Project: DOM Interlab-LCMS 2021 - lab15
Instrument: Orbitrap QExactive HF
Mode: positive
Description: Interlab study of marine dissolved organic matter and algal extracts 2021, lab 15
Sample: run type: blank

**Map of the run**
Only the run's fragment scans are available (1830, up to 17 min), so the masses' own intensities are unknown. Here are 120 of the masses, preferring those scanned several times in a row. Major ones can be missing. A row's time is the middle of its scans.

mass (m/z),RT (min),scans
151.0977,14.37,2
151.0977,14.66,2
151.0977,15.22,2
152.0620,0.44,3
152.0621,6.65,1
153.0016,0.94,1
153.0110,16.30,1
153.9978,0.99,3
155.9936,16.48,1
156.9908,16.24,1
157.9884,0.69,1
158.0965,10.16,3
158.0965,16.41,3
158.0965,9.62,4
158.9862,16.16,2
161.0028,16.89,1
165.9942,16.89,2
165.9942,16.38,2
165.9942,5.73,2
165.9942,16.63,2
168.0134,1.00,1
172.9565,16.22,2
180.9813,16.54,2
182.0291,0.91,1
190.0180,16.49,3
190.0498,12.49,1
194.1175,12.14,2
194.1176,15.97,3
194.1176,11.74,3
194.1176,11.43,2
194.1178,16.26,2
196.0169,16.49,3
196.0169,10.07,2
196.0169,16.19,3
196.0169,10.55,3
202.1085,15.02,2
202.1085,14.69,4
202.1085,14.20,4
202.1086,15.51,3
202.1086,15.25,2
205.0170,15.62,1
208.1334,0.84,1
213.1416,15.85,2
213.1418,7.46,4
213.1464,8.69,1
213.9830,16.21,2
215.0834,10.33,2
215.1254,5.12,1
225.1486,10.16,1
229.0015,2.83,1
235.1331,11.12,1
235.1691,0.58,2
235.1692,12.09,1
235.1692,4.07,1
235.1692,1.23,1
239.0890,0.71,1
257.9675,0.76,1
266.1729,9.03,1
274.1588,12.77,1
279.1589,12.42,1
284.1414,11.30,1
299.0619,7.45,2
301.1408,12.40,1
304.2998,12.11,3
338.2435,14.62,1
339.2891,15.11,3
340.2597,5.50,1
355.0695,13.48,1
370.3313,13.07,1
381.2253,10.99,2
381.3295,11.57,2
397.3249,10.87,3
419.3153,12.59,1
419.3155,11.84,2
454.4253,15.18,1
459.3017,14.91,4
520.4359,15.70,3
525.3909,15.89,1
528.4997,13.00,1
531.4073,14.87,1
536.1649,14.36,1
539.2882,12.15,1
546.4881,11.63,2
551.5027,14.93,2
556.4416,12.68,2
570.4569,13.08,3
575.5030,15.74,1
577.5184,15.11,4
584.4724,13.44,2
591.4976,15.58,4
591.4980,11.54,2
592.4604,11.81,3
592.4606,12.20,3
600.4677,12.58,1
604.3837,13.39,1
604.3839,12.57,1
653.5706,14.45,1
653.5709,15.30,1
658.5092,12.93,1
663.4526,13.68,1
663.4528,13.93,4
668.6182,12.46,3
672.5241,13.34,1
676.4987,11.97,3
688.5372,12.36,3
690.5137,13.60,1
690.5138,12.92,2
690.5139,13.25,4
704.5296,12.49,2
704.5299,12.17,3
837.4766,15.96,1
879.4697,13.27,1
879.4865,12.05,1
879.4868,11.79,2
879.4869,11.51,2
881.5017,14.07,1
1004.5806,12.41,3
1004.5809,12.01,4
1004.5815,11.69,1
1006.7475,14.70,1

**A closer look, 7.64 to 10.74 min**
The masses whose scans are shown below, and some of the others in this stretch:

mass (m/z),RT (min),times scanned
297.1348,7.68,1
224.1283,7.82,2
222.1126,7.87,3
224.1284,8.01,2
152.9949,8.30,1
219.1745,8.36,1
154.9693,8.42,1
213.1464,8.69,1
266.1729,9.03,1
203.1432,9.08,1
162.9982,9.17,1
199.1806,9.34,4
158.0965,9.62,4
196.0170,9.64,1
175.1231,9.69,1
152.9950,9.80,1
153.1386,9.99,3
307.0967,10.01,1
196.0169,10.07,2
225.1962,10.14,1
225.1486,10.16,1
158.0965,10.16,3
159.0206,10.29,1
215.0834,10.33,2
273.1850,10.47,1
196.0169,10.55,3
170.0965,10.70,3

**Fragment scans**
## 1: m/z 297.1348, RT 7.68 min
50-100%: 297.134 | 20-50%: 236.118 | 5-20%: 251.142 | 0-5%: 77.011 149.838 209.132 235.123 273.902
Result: Tentative formulas, best first: C16H17N4O2+ 0.87. The first would be C16H16N4O2 as [M+H]+.

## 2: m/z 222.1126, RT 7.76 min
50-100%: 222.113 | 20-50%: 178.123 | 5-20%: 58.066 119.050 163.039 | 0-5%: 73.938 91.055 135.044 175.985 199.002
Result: Composition C12H16NO3+; not identified further. Confidence 1.00.
Chance of each structure for C12H16NO3 [M]+:
- C[N+](C)(C)CC(=O)c1ccc(C(=O)O)cc1 (in silico) 0.09
- C[N+](C)(C)C(C(=O)O)C(=O)c1ccccc1 (in silico) 0.07
- something else 0.84

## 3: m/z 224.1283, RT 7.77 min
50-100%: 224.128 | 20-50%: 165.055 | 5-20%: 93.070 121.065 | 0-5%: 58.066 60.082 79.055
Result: Composition C12H18NO3+; not identified further. Confidence 1.00.
Chance of each structure for C12H18NO3 [M]+:
- tyrosine betaine, C[N+](C)(C)C(Cc1ccc(O)cc1)C(=O)O 0.10
- C[N+](C)(C)CC(OC(=O)O)c1ccccc1 (in silico) 0.05
- something else 0.85

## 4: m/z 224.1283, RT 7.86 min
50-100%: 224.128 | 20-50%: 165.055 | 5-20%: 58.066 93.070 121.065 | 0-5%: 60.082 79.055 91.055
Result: Peaks explained: 165.055 C9H9O3+, 121.065 C8H9O+, 93.070 C7H9+. Composition C12H18NO3+; not identified further. Confidence 1.00.

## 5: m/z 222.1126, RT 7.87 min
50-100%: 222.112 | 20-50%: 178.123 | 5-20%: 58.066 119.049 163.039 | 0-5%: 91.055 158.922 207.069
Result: Composition C12H16NO3+; not identified further. Confidence 1.00.
Chance of each structure for C12H16NO3 [M]+:
- C[N+](C)(C)CC(=O)c1ccc(C(=O)O)cc1 (in silico) 0.09
- C[N+](C)(C)C(C(=O)O)C(=O)c1ccccc1 (in silico) 0.07
- something else 0.84

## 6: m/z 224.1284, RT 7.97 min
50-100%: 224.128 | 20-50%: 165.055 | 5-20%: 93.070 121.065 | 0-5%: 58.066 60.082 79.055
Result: Composition C12H18NO3+; not identified further. Confidence 1.00.
Chance of each structure for C12H18NO3 [M]+:
- tyrosine betaine, C[N+](C)(C)C(Cc1ccc(O)cc1)C(=O)O 0.10
- C[N+](C)(C)CC(OC(=O)O)c1ccccc1 (in silico) 0.05
- something else 0.85

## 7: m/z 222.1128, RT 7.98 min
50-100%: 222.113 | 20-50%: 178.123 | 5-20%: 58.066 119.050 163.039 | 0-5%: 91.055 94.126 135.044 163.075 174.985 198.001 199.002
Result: Assigned product ions: 178.123 C11H16NO+, 163.039 C9H7O3+. Composition C12H16NO3+; not identified further. Confidence 1.00.
Chance of each structure for C12H16NO3 [M]+:
- C[N+](C)(C)CC(=O)c1ccc(C(=O)O)cc1 (in silico) 0.09
- C[N+](C)(C)C(C(=O)O)C(=O)c1ccccc1 (in silico) 0.07
- something else 0.84

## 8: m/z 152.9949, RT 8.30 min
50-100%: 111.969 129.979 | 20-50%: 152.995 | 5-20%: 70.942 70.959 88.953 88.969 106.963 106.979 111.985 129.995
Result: Reads as inorganic or metal-containing ion. Confidence 0.80.

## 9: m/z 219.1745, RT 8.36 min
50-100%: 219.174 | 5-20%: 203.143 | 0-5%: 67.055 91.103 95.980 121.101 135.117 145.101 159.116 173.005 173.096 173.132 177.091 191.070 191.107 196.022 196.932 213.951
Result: Mass differences fit C2H6O to 173.132. Ion formula probably C15H23O+. Confidence 0.80.

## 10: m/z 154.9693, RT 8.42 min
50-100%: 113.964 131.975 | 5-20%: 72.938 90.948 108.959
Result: Reads as inorganic or metal-containing ion. Confidence 0.80.

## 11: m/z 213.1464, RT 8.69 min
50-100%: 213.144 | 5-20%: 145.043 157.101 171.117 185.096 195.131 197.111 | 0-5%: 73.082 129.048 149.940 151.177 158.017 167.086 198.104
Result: Unknown.

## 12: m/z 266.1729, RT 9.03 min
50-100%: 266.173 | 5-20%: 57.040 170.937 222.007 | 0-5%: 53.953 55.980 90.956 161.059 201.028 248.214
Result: Ion formula probably C13H25NNaO3+. Another ion of the same compound would help confirm this.

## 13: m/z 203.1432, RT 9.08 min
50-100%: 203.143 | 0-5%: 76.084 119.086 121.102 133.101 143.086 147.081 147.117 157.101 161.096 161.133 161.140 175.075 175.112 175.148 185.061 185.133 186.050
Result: Composition C14H19O+; not identified further. Confidence 1.00.

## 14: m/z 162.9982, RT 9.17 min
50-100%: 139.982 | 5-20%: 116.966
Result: Reads as inorganic or metal-containing ion. Confidence 0.80.

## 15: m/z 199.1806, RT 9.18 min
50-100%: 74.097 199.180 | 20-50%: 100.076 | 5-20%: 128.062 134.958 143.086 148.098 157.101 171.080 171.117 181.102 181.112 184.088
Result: Likely formula C11H22N2O ([M+H]+, ion C11H23N2O+). Confidence 0.83.
Chance of each structure for C11H22N2O [M+H]+:
- 3-cyclohexyl-1,1-diethylurea, CCN(CC)C(=O)NC1CCCCC1 0.10
- something else 0.90

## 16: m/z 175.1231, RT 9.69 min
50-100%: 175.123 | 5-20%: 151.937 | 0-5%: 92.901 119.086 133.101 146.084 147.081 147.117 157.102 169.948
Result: Ion formula probably C11H15N2+. This spectrum alone may not be enough to confirm it.

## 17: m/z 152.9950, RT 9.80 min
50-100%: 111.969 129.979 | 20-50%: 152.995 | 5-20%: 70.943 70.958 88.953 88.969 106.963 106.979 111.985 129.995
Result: Reads as inorganic or metal-containing ion. Confidence 0.80.

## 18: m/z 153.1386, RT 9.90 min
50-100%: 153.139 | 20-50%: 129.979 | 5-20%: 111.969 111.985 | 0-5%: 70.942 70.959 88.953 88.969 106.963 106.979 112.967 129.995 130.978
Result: Reads as inorganic or metal-containing ion. Confidence 0.80.

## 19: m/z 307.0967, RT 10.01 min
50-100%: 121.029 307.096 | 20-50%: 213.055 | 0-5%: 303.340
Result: Ion formula probably C19H15O4+. Confidence 0.88.

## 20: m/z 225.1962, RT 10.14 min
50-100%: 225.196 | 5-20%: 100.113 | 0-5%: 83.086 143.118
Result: Dicyclohexylurea, O=C(NC1CCCCC1)NC1CCCCC1; C13H24N2O, [M+H]+. No standard was run. Confidence 0.98. Class: Organic carbonic acids and derivatives.
Chance of each structure for C13H24N2O [M+H]+:
- Dicyclohexylurea, O=C(NC1CCCCC1)NC1CCCCC1 0.98
- something else 0.02

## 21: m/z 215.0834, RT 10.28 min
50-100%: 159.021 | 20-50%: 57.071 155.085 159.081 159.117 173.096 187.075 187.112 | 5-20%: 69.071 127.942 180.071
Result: Mass differences fit C4H8 to 159.021. Ion formula probably C10H16O3P+. A better scan would help confirm this.

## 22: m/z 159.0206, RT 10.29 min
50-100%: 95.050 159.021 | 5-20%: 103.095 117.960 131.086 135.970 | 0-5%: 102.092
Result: Ion formula probably C6H8O3P+.

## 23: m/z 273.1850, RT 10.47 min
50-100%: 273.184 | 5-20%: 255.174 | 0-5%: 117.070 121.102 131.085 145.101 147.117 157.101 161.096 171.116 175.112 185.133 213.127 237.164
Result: Mass differences fit 2 H2O to 237.164. Composition C18H25O2+; not identified further. Confidence 1.00.

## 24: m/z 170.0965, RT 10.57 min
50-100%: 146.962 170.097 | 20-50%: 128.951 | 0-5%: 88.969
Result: Ion formula probably C12H12N+.

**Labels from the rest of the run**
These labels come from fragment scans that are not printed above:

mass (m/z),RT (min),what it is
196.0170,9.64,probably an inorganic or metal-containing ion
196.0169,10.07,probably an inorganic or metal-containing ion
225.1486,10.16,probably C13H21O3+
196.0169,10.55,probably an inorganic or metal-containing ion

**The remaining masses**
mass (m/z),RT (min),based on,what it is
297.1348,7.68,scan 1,unassigned
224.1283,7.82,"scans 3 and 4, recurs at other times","C12H18NO3+ (perhaps background, or a peak's tail)"
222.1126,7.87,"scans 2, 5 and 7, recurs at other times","C12H16NO3+ (perhaps background, or a peak's tail)"
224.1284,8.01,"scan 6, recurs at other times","C12H18NO3+ (perhaps background, or a peak's tail)"
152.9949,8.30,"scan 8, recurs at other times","probably an inorganic or metal-containing ion (perhaps background, or a peak's tail)"
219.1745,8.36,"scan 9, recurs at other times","tentatively C15H23O+ (perhaps background, or a peak's tail)"
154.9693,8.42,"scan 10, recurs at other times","probably an inorganic or metal-containing ion (perhaps background, or a peak's tail)"
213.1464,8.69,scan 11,unassigned
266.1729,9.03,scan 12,tentatively C13H25NNaO3+
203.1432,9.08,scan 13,C14H19O+
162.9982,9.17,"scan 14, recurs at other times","probably an inorganic or metal-containing ion (perhaps background, or a peak's tail)"
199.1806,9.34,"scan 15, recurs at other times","probably C11H22N2O [M+H]+ (perhaps background, or a peak's tail)"
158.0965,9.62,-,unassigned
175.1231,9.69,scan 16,tentatively C11H15N2+
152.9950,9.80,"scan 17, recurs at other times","probably an inorganic or metal-containing ion (perhaps background, or a peak's tail)"
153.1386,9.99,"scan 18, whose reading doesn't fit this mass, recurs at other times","unassigned (perhaps background, or a peak's tail)"
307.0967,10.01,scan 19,tentatively C19H15O4+
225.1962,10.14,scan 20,"Dicyclohexylurea, C13H24N2O [M+H]+, usually a lab contaminant"
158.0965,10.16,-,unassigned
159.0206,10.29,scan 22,tentatively C6H8O3P+
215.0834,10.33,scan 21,tentatively C10H16O3P+
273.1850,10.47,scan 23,C18H25O2+
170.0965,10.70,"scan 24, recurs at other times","tentatively C12H12N+ (perhaps background, or a peak's tail)"